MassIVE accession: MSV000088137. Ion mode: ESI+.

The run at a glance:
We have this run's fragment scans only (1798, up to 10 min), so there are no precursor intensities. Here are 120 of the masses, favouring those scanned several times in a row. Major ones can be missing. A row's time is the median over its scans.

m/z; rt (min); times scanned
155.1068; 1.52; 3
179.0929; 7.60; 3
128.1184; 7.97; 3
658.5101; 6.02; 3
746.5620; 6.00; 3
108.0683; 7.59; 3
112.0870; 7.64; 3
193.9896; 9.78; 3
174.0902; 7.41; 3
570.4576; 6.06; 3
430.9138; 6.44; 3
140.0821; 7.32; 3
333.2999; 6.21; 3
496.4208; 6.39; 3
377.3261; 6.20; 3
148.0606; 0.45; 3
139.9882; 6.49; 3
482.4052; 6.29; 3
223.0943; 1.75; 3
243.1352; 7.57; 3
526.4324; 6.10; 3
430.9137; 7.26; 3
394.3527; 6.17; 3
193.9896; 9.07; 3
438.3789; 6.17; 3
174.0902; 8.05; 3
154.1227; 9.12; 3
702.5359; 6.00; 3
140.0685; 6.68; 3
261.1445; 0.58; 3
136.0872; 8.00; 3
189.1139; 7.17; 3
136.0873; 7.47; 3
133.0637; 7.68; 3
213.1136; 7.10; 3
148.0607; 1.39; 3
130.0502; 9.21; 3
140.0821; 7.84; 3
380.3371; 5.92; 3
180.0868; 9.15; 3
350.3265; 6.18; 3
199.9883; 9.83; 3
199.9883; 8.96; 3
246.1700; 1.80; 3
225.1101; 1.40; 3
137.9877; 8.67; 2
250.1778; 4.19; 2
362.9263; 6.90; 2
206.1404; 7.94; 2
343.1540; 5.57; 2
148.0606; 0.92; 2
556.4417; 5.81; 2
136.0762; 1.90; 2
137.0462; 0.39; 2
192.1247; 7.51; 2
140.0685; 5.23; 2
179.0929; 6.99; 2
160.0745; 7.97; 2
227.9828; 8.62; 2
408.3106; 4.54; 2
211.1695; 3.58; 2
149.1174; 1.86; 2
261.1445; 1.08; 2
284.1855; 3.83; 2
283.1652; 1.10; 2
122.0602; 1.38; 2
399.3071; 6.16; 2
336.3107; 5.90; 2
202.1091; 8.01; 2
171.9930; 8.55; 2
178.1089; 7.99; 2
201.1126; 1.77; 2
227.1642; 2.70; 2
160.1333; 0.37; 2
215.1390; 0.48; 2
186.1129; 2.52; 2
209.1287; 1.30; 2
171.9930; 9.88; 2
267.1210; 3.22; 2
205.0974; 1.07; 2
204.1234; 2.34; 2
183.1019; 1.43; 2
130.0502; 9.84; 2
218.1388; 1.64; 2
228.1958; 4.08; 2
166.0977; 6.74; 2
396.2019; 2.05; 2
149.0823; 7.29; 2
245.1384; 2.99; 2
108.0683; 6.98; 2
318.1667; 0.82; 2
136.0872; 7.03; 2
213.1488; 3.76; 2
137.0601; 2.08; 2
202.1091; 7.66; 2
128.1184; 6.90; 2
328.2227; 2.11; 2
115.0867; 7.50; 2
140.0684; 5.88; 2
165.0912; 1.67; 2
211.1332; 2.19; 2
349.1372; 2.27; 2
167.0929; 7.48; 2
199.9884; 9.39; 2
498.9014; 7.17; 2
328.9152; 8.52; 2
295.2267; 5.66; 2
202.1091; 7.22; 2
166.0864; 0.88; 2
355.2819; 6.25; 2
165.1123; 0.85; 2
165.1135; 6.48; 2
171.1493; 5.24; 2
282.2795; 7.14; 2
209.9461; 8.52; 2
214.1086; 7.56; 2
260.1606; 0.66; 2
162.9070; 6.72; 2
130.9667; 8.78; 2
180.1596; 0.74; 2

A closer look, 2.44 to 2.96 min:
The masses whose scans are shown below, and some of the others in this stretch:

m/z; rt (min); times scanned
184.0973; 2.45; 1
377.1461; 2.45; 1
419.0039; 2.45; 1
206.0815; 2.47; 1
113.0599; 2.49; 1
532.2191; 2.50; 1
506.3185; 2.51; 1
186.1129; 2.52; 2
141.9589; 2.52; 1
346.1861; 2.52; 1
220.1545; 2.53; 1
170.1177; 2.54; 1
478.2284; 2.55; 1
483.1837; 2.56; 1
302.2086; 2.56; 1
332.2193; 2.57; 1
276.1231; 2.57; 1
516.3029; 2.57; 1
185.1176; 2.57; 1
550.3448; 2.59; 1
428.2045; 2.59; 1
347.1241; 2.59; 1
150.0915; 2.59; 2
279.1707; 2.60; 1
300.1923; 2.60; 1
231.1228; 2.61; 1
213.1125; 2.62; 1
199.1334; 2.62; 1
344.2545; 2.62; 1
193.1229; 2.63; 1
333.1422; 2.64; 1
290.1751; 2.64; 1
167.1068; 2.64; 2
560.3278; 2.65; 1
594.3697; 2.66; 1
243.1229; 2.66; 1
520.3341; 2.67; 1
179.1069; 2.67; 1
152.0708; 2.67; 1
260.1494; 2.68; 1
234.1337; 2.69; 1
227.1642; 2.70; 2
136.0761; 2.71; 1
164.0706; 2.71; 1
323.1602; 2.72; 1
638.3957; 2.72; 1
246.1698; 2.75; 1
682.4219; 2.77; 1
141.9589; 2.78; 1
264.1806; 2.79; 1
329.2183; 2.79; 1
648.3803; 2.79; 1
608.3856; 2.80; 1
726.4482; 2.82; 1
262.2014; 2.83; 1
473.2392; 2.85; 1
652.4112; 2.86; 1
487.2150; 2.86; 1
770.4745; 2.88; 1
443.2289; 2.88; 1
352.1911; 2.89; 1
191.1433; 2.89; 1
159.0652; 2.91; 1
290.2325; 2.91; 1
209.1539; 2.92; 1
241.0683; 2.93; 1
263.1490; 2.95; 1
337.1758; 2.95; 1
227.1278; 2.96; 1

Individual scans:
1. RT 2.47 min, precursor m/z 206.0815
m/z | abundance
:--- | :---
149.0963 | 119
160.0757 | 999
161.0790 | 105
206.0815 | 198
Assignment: Ion C11H12NO3+, likely [M+H]+ of C11H11NO3; structure open.
Assigned peaks:
- 160.0757 = C10H10NO+ (CH2O2 lost)
- 206.0815 = C11H12NO3+ precursor
Possible structures for C11H11NO3 [M+H]+ (probability):
- 5-methoxy-3-indoleacetic acid, COc1ccc2[nH]cc(CC(=O)O)c2c1, p=38%
- not listed, p=62%

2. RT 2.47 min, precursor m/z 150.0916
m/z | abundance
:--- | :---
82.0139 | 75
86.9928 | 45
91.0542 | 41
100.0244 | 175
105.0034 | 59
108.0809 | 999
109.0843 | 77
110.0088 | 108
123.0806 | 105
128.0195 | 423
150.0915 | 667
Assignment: Ion C9H12NO+, likely [M+H]+ of C9H11NO; structure open.
Assigned peaks:
- 91.0542 = C7H7+ (C2H5NO lost)
- 108.0809 = C7H10N+ (C2H2O lost)
- 123.0806 = C8H11O+ (HCN lost)
- 150.0915 = C9H12NO+ precursor
Possible structures for C9H11NO [M+H]+ (probability):
- 4`-Methylacetanilide, CC(=O)Nc1ccc(C)cc1, p=9%
- 2`-Methylacetanilide, CC(=O)Nc1ccccc1C, p=3%
- not listed, p=88%

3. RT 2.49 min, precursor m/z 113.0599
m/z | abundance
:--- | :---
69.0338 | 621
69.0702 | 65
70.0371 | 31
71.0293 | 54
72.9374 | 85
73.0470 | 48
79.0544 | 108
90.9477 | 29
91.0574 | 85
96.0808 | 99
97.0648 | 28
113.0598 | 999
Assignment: The ion is C6H9O2+.
Assigned peaks:
- 69.0338 = C4H5O+ (C2H4O lost)
- 69.0702 = C5H9+ (CO2 lost)
- 113.0598 = C6H9O2+ precursor
Possible structures for C6H10O3 [M+H-H2O]+ (probability):
- (Hydroxyethyl)methacrylate, C=C(C)C(=O)OCCO, p=41%
- not listed, p=59%

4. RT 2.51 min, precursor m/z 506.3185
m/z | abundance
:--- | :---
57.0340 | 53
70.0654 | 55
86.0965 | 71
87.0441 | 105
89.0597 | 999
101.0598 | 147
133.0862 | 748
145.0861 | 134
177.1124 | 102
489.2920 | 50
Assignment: The ion is C21H48NO12+.
Assigned peaks:
- 57.0340 = C3H5O+
- 87.0441 = C4H7O2+
- 89.0597 = C4H9O2+
- 101.0598 = C5H9O2+
- 133.0862 = C6H13O3+
- 145.0861 = C7H13O3+
- 177.1124 = C8H17O4+
- 489.2920 = C21H45O12+ (NH3 lost)

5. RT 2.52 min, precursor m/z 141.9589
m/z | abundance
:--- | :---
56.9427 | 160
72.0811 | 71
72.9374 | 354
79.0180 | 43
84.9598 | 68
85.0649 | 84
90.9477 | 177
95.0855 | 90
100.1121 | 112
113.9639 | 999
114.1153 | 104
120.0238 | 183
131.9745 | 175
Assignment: Reads as inorganic or metal-containing ion.

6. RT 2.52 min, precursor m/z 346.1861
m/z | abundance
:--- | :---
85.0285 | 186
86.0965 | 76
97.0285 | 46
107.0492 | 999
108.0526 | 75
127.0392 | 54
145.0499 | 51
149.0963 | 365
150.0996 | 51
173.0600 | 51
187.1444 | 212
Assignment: The ion is C16H28NO7+. Likely class: Fatty Acyls.
Assigned peaks:
- 85.0285 = C4H5O2+
- 97.0285 = C5H5O2+
- 107.0492 = C7H7O+
- 127.0392 = C6H7O3+
- 145.0499 = C6H9O4+
- 149.0963 = C10H13O+ (C6H15NO6 lost)
- 173.0600 = C11H9O2+

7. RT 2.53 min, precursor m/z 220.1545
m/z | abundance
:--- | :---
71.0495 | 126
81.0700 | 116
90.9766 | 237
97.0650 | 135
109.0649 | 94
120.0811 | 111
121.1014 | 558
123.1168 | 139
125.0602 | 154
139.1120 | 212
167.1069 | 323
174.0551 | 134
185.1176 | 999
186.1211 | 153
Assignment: Ion C10H22NO4+, likely [M+NH4]+ of C10H18O4; structure open.
Assigned peaks:
- 71.0495 = C4H7O+ (C6H15NO3 lost)
- 81.0700 = C6H9+
- 97.0650 = C6H9O+
- 109.0649 = C7H9O+
- 121.1014 = C9H13+
- 123.1168 = C9H15+
- 125.0602 = C7H9O2+
- 139.1120 = C9H15O+
- 167.1069 = C10H15O2+ (2 H2O + NH3 lost)
- 185.1176 = C10H17O3+ (H2O + NH3 lost)

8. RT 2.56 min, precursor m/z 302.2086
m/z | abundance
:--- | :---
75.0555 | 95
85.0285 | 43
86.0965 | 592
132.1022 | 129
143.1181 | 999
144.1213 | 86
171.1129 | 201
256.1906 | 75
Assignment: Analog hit: ValylIsoleucine | CCC(C)C(NC(=O)C(N)C(C)C)C(=O)O | [M+H]+ | delta +71.0371 | +C3H5NO. That gives C14H27N3O4 ([M+H]+). The link is tentative.
Assigned peaks:
- 86.0965 = C5H12N+
- 132.1022 = C6H14NO2+ (C8H14N2O2 lost)
- 143.1181 = C7H15N2O+ (C7H13NO3 lost)

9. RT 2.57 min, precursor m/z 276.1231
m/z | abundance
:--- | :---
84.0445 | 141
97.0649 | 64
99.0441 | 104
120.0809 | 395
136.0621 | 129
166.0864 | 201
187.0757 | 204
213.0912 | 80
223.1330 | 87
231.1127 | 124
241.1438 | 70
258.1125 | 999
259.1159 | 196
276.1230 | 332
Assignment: Ion C15H18NO4+, likely [M+H]+ of C15H17NO4; structure open.
Assigned peaks:
- 84.0445 = C4H6NO+ (C11H12O3 lost)
- 97.0649 = C6H9O+ (C9H9NO3 lost)
- 99.0441 = C5H7O2+ (C10H11NO2 lost)
- 120.0809 = C8H10N+ (C7H8O4 lost)
- 166.0864 = C9H12NO2+ (C6H6O2 lost)
- 187.0757 = C12H11O2+ (C3H7NO2 lost)
- 213.0912 = C14H13O2+ (CH5NO2 lost)
- 258.1125 = C15H16NO3+ (H2O lost)
- 276.1230 = C15H18NO4+ precursor

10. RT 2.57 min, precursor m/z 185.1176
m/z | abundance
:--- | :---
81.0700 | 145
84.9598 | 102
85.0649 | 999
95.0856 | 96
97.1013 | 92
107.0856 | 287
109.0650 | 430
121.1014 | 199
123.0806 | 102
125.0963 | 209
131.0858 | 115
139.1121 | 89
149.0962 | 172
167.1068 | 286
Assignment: Comes out with scan 7, and the two masses fit one molecule, C10H18O4, as [M+NH4]+ there and [M+H-H2O]+ here. That would make the ion C10H17O3+.
Assigned peaks:
- 81.0700 = C6H9+ (C4H8O3 lost)
- 85.0649 = C5H9O+ (C5H8O2 lost)
- 95.0856 = C7H11+ (C3H6O3 lost)
- 97.1013 = C7H13+ (C3H4O3 lost)
- 107.0856 = C8H11+ (C2H6O3 lost)
- 109.0650 = C7H9O+ (C3H8O2 lost)
- 121.1014 = C9H13+ (CH2O2 + H2O lost)
- 123.0806 = C8H11O+ (C2H6O2 lost)
- 125.0963 = C8H13O+ (C2H4O2 lost)
- 131.0858 = C10H11+ (3 H2O lost)
- 139.1121 = C9H15O+ (CH2O2 lost)
- 149.0962 = C10H13O+ (2 H2O lost)
- 167.1068 = C10H15O2+ (H2O lost)

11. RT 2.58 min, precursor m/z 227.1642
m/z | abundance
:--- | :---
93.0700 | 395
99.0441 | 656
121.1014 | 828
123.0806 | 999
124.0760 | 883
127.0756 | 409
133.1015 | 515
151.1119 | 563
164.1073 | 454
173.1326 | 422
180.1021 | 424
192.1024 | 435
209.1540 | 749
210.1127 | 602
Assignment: Precursor loses H2O to 209.1540, 3 H2O to 173.1326. Fragments with one fitting formula: 151.1119 C10H15O+, 127.0756 C7H11O2+, 123.0806 C8H11O+, 121.1014 C9H13+, 99.0441 C5H7O2+, 93.0700 C7H9+. Formula: undetermined. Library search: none.

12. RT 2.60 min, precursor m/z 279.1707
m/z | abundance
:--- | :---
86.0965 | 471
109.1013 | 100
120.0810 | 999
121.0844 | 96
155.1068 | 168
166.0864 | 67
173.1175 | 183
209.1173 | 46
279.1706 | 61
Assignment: C15H22N2O3, [M+H]+: H-Phe-Leu-OH or an isomer (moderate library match). CC(C)CC(NC(=O)C(N)Cc1ccccc1)C(=O)O The spectrum does not separate it from Phenylalanylisoleucine (CCC(C)C(NC(=O)C(N)Cc1ccccc1)C(=O)O).
Assigned peaks:
- 86.0965 = C5H12N+ (C10H11NO3 lost)
- 120.0810 = C8H10N+ (C7H13NO3 lost)
- 279.1706 = C15H23N2O3+ precursor

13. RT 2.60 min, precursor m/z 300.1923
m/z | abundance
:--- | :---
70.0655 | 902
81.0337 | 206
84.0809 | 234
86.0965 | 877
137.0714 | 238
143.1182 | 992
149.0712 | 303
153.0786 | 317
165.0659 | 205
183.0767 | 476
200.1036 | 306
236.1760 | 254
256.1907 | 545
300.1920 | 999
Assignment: Ion C14H26N3O4+, likely [M+H]+ of C14H25N3O4; structure open.
Assigned peaks:
- 70.0655 = C4H8N+
- 81.0337 = C5H5O+
- 84.0809 = C5H10N+
- 86.0965 = C5H12N+
- 137.0714 = C7H9N2O+ (C7H17NO3 lost)
- 143.1182 = C7H15N2O+ (C7H11NO3 lost)
- 149.0712 = C8H9N2O+
- 153.0786 = C8H11NO2+•
- 165.0659 = C8H9N2O2+
- 183.0767 = C8H11N2O3+ (C6H15NO lost)
- 200.1036 = C8H14N3O3+ (C6H12O lost)
- 236.1760 = C13H22N3O+ (CH2O2 + H2O lost)
- 300.1920 = C14H26N3O4+ precursor

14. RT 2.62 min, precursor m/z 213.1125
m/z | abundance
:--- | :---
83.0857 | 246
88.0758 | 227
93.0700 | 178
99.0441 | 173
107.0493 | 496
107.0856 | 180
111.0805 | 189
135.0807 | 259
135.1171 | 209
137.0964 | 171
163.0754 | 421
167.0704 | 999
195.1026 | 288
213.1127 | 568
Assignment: The ion is C11H17O4+.
Assigned peaks:
- 83.0857 = C6H11+ (C5H6O4 lost)
- 93.0700 = C7H9+ (C4H8O4 lost)
- 99.0441 = C5H7O2+ (C6H10O2 lost)
- 107.0493 = C7H7O+ (C4H10O3 lost)
- 107.0856 = C8H11+ (C3H6O4 lost)
- 111.0805 = C7H11O+ (C4H6O3 lost)
- 135.0807 = C9H11O+ (C2H6O3 lost)
- 135.1171 = C10H15+ (CH2O4 lost)
- 137.0964 = C9H13O+ (C2H4O3 lost)
- 163.0754 = C10H11O2+
- 167.0704 = C9H11O3+ (C2H6O lost)
- 195.1026 = C11H15O3+ (H2O lost)
- 213.1127 = C11H17O4+ precursor

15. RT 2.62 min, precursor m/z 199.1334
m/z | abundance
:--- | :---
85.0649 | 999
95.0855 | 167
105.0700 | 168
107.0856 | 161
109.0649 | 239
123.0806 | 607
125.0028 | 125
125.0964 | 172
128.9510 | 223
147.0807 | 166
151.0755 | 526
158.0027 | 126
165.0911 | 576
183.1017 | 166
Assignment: Ion C11H19O3+, likely [M+H]+ of C11H18O3; structure open.
Assigned peaks:
- 85.0649 = C5H9O+ (C6H10O2 lost)
- 95.0855 = C7H11+ (C4H8O3 lost)
- 105.0700 = C8H9+
- 107.0856 = C8H11+ (C3H8O3 lost)
- 109.0649 = C7H9O+ (C4H10O2 lost)
- 123.0806 = C8H11O+ (C3H8O2 lost)
- 125.0964 = C8H13O+ (C3H6O2 lost)
- 147.0807 = C10H11O+
- 151.0755 = C9H11O2+
- 165.0911 = C10H13O2+
- 183.1017 = C10H15O3+ (CH4 lost)

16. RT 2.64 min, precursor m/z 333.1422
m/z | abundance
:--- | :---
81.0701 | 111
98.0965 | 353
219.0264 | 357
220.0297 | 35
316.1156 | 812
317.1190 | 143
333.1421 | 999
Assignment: Tentatively Flecainide meta-O-dealkylated, O=C(NCC1CCCCN1)c1cc(O)ccc1OCC(F)(F)F (C15H19F3N2O3, [M+H]+). Likely class: Benzene and substituted derivatives.
Assigned peaks:
- 81.0701 = C6H9+
- 98.0965 = C6H12N+
- 219.0264 = C9H6F3O3+ (C6H14N2 lost)
- 316.1156 = C15H17F3NO3+ (NH3 lost)
- 333.1421 = C15H20F3N2O3+ precursor
Possible structures for C15H19F3N2O3 [M+H]+ (probability):
- Flecainide meta-O-dealkylated, O=C(NCC1CCCCN1)c1cc(O)ccc1OCC(F)(F)F, p=68%
- not listed, p=32%

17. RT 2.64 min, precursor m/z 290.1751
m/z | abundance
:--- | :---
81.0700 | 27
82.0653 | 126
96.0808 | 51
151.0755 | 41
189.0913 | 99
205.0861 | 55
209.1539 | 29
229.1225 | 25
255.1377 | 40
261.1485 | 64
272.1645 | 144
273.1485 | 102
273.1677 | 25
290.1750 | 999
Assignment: C17H23NO3, [M+H]+: COc1cc2c(cc1OC)C(=O)C(CC1CCNCC1)C2 or an isomer (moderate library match). Class: Benzenoids > Indanes.
Assigned peaks:
- 82.0653 = C5H8N+
- 96.0808 = C6H10N+ (C11H14O3 lost)
- 151.0755 = C9H11O2+ (C8H13NO lost)
- 189.0913 = C12H13O2+ (C5H11NO lost)
- 205.0861 = C12H13O3+ (C5H11N lost)
- 229.1225 = C15H17O2+ (C2H7NO lost)
- 255.1377 = C17H19O2+ (H2O + NH3 lost)
- 261.1485 = C16H21O3+ (CH3N lost)
- 272.1645 = C17H22NO2+ (H2O lost)
- 273.1485 = C17H21O3+ (NH3 lost)
- 290.1750 = C17H24NO3+ precursor

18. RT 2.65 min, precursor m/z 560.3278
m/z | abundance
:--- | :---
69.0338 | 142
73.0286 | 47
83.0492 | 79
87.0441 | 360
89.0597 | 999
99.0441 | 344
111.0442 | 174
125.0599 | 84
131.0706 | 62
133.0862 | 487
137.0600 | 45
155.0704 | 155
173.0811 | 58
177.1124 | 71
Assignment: Ion C24H50NO13+, likely [M+NH4]+ of C24H46O13; structure open.
Assigned peaks:
- 69.0338 = C4H5O+
- 73.0286 = C3H5O2+
- 83.0492 = C5H7O+
- 87.0441 = C4H7O2+
- 89.0597 = C4H9O2+
- 99.0441 = C5H7O2+
- 111.0442 = C6H7O2+
- 125.0599 = C7H9O2+
- 131.0706 = C6H11O3+
- 133.0862 = C6H13O3+
- 137.0600 = C8H9O2+
- 155.0704 = C8H11O3+
- 173.0811 = C8H13O4+
- 177.1124 = C8H17O4+

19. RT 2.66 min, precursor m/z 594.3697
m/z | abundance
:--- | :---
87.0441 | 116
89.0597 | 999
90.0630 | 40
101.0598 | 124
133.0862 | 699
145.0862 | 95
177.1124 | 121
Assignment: Ion C25H56NO14+, likely [M+NH4]+ of C25H52O14; structure open. Likely class: Glycerolipids.
Assigned peaks:
- 87.0441 = C4H7O2+
- 89.0597 = C4H9O2+
- 101.0598 = C5H9O2+
- 133.0862 = C6H13O3+
- 145.0862 = C7H13O3+
- 177.1124 = C8H17O4+
Possible structures for C25H52O14 [M+NH4]+ (probability):
- OCCOCCOCCOCCOCCOCCOCC(O)COCCOCCOCCOCCOCCO (in silico), p=7%
- OCCOCCOCCOCCOCCOCCOCCOCCOCCOCCOCCOCC(O)CO (in silico), p=5%
- COC(O)COCCOCCOCCOCCOCCOCCOCCOCCOCCOCCOCCO, p=4%
- OCCOCCOCCOCCOCCOCCOCCOCC(O)COCCOCCOCCOCCO (in silico), p=3%
- not listed, p=81%

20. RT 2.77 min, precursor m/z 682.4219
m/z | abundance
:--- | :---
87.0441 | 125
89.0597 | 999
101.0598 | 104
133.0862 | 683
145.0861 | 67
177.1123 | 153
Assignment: Ion C29H64NO16+, likely [M+NH4]+ of C29H60O16; structure open.
Assigned peaks:
- 87.0441 = C4H7O2+
- 89.0597 = C4H9O2+
- 101.0598 = C5H9O2+
- 133.0862 = C6H13O3+
- 145.0861 = C7H13O3+
- 177.1123 = C8H17O4+
Possible structures for C29H60O16 [M+NH4]+ (probability):
- OCCOCCOCCOCCOCCOCCOCCOCC(O)COCCOCCOCCOCCOCCOCCO (in silico), p=9%
- COC(O)COCCOCCOCCOCCOCCOCCOCCOCCOCCOCCOCCOCCOCCO, p=5%
- OCCOCCOCCOCCOCCOCCOCC(O)CC(O)COCCOCCOCCOCCOCCOCCO (in silico), p=3%
- not listed, p=83%

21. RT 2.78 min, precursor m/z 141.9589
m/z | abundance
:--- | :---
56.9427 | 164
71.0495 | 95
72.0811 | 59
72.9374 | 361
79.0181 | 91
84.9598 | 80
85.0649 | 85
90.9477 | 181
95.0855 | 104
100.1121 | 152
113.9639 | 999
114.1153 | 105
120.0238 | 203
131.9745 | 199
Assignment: Reads as inorganic or metal-containing ion.

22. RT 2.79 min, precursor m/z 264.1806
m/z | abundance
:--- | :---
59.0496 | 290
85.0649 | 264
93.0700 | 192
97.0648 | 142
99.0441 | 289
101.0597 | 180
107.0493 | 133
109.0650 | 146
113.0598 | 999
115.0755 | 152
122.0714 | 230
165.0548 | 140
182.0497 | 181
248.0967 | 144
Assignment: Ion formula probably C12H26NO5+.
Assigned peaks:
- 59.0496 = C3H7O+
- 85.0649 = C5H9O+ (C7H17NO4 lost)
- 93.0700 = C7H9+
- 97.0648 = C6H9O+
- 99.0441 = C5H7O2+
- 101.0597 = C5H9O2+ (C7H17NO3 lost)
- 107.0493 = C7H7O+
- 109.0650 = C7H9O+
- 113.0598 = C6H9O2+
- 115.0755 = C6H11O2+ (C6H15NO3 lost)

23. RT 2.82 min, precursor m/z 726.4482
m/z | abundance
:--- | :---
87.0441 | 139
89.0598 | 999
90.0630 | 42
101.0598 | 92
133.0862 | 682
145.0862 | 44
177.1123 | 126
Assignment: Ion C31H68NO17+, likely [M+NH4]+ of C31H64O17; structure open. Likely class: Glycerolipids.
Assigned peaks:
- 87.0441 = C4H7O2+
- 89.0598 = C4H9O2+
- 101.0598 = C5H9O2+
- 133.0862 = C6H13O3+
- 145.0862 = C7H13O3+
- 177.1123 = C8H17O4+
Possible structures for C31H64O17 [M+NH4]+ (probability):
- OCCOCCOCCOCCOCCOCCOCCOCC(O)COCCOCCOCCOCCOCCOCCOCCO (in silico), p=7%
- OCCOCCOCCOCCOCCOCCOCCOCCOCC(O)COCCOCCOCCOCCOCCOCCO (in silico), p=3%
- not listed, p=90%

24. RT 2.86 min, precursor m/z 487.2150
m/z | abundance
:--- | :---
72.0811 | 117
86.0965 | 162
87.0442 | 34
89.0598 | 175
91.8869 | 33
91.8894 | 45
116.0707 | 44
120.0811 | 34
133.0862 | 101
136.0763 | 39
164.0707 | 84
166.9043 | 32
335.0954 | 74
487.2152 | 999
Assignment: Fragments with one fitting formula: 136.0763 C8H10NO+, 133.0862 C6H13O3+, 120.0811 C8H10N+, 116.0707 C5H10NO2+, 89.0598 C4H9O2+, 87.0442 C4H7O2+, 86.0965 C5H12N+, 72.0811 C4H10N+. Formula: undetermined. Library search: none.

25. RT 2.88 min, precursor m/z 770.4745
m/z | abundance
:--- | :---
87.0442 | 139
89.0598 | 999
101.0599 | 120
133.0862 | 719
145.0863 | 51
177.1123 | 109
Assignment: Ion C33H72NO18+, likely [M+NH4]+ of C33H68O18; structure open.
Assigned peaks:
- 87.0442 = C4H7O2+
- 89.0598 = C4H9O2+
- 101.0599 = C5H9O2+
- 133.0862 = C6H13O3+
- 145.0863 = C7H13O3+
- 177.1123 = C8H17O4+
Possible structures for C33H68O18 [M+NH4]+ (probability):
- OCCOCCOCCOCCOCCOCC(COCCOCCOCCOCCOCCO)OCCOCCOCCOCCOCCO, p=13%
- not listed, p=87%

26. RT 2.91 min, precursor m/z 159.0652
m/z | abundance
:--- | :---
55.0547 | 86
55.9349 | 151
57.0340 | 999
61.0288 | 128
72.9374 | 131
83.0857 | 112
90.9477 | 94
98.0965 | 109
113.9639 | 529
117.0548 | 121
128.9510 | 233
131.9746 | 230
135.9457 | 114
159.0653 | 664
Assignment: The ion is C7H11O4+.

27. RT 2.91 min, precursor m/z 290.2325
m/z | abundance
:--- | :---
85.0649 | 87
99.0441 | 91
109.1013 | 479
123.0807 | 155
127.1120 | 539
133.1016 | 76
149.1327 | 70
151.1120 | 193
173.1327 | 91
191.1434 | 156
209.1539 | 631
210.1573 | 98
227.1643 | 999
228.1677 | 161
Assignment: Ion C15H32NO4+, likely [M+NH4]+ of C15H28O4; structure open.
Assigned peaks:
- 85.0649 = C5H9O+
- 99.0441 = C5H7O2+
- 109.1013 = C8H13+
- 123.0807 = C8H11O+
- 127.1120 = C8H15O+ (C7H17NO3 lost)
- 133.1016 = C10H13+
- 149.1327 = C11H17+
- 151.1120 = C10H15O+
- 173.1327 = C13H17+
- 191.1434 = C13H19O+
- 209.1539 = C13H21O2+
- 227.1643 = C13H23O3+

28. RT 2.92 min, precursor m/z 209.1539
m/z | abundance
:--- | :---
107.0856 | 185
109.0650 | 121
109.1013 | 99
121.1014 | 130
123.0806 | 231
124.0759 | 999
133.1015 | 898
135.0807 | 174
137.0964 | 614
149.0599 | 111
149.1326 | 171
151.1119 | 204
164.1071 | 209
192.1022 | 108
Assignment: Ion C13H21O2+, likely [M+H]+ of C13H20O2; structure open.
Assigned peaks:
- 107.0856 = C8H11+ (C5H10O2 lost)
- 109.0650 = C7H9O+ (C6H12O lost)
- 109.1013 = C8H13+ (C5H8O2 lost)
- 121.1014 = C9H13+ (C4H8O2 lost)
- 123.0806 = C8H11O+ (C5H10O lost)
- 133.1015 = C10H13+ (C3H8O2 lost)
- 135.0807 = C9H11O+ (C4H10O lost)
- 137.0964 = C9H13O+ (C4H8O lost)
- 149.1326 = C11H17+ (C2H4O2 lost)
- 151.1119 = C10H15O+ (C3H6O lost)

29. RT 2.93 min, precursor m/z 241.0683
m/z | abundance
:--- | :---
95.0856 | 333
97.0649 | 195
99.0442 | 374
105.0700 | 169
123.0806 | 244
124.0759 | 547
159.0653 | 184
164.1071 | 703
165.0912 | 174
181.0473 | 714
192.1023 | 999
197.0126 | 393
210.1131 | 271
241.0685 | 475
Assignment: The ion is C9H14NaO6+. A better scan would help confirm this. Some main peaks are unassigned, so the spectrum may be mixed.

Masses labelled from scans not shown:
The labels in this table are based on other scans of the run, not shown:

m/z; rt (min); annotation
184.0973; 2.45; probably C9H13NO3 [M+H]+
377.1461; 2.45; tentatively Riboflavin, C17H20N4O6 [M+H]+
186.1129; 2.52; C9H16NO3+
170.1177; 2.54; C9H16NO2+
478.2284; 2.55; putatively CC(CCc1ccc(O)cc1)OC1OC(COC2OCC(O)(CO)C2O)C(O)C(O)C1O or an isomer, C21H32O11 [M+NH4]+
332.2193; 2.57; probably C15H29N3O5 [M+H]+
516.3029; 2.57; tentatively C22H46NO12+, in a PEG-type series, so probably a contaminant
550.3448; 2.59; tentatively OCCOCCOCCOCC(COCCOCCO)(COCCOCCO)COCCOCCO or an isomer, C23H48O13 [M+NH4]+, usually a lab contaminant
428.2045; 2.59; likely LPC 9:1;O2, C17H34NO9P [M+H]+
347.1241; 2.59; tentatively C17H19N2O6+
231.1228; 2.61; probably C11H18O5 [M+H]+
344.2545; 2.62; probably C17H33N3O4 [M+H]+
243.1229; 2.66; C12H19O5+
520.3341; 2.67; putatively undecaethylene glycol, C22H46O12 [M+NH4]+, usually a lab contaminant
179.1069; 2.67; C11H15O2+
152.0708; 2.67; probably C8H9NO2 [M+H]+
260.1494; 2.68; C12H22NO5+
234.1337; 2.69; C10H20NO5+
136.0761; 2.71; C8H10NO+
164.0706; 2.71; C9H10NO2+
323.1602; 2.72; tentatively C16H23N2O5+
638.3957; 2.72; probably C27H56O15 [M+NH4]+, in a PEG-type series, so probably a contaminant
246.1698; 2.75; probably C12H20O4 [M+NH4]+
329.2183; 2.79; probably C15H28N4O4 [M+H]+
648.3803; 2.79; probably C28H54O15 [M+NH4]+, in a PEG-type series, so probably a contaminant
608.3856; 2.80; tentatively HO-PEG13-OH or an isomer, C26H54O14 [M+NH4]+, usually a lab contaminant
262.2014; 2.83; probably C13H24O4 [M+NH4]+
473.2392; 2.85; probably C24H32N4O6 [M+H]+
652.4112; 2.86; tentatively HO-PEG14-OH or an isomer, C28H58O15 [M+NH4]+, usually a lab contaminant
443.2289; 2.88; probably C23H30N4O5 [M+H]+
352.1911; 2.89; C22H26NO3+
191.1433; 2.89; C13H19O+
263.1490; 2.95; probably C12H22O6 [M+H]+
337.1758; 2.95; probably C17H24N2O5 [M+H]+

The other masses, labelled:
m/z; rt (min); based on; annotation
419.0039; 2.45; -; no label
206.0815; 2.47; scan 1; probably C11H11NO3 [M+H]+
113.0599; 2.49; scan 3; C6H9O2+
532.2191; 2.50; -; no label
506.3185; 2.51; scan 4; C21H48NO12+, in a PEG-type series, so probably a contaminant
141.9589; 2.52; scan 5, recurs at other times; probably an inorganic or metal-containing ion (perhaps background, or a peak's tail)
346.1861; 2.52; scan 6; C16H28NO7+
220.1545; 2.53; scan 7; probably C10H18O4 [M+NH4]+
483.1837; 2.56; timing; probably [M+Na]+ of the molecule that gives 478.2284 (C21H32O11)
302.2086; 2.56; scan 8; probably C14H27N3O4 [M+H]+
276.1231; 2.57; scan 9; probably C15H17NO4 [M+H]+
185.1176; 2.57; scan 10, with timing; probably [M+H-H2O]+ of the molecule that gives 220.1545 (C10H18O4)
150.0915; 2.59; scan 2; probably C9H11NO [M+H]+
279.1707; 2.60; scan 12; tentatively H-Phe-Leu-OH or an isomer, C15H22N2O3 [M+H]+
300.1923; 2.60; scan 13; probably C14H25N3O4 [M+H]+
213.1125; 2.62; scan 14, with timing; probably [M+H-H2O]+ of the molecule that gives 231.1228 (C11H18O5)
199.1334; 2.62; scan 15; probably C11H18O3 [M+H]+
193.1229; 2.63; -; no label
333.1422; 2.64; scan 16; tentatively Flecainide meta-O-dealkylated, C15H19F3N2O3 [M+H]+
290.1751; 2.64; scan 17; tentatively COc1cc2c(cc1OC)C(=O)C(CC1CCNCC1)C2 or an isomer, C17H23NO3 [M+H]+
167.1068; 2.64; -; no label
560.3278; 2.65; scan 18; probably C24H46O13 [M+NH4]+, in a PEG-type series, so probably a contaminant
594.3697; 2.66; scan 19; probably C25H52O14 [M+NH4]+, in a PEG-type series, so probably a contaminant
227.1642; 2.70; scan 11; no label
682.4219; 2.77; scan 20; probably C29H60O16 [M+NH4]+, in a PEG-type series, so probably a contaminant
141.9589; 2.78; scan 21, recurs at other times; probably an inorganic or metal-containing ion (perhaps background, or a peak's tail)
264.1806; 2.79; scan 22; tentatively C12H26NO5+
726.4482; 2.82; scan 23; probably C31H64O17 [M+NH4]+, in a PEG-type series, so probably a contaminant
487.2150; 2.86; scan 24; no label
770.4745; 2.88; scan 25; probably C33H68O18 [M+NH4]+, in a PEG-type series, so probably a contaminant
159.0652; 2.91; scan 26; probably C7H11O4+
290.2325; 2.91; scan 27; probably C15H28O4 [M+NH4]+
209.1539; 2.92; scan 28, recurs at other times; probably C13H20O2 [M+H]+ (perhaps background, or a peak's tail)
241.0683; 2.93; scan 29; probably C9H14NaO6+ (the spectrum may be mixed)
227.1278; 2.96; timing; probably [M+H-2H2O]+ of the molecule that gives 263.1490 (C12H22O6)

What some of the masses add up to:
- At 2.53 min, 2 masses probably come from one molecule, C10H18O4: 220.1545 [M+NH4]+ and 185.1176 [M+H-H2O]+.
- At 2.55 min, 2 masses probably come from one molecule, putatively CC(CCc1ccc(O)cc1)OC1OC(COC2OCC(O)(CO)C2O)C(O)C(O)C1O or an isomer (C21H32O11): 478.2284 [M+NH4]+ and 483.1837 [M+Na]+.
- At 2.61 min, 2 masses probably come from one molecule, C11H18O5: 231.1228 [M+H]+ and 213.1125 [M+H-H2O]+.
- At 2.95 min, 2 masses probably come from one molecule, C12H22O6: 263.1490 [M+H]+ and 227.1278 [M+H-2H2O]+.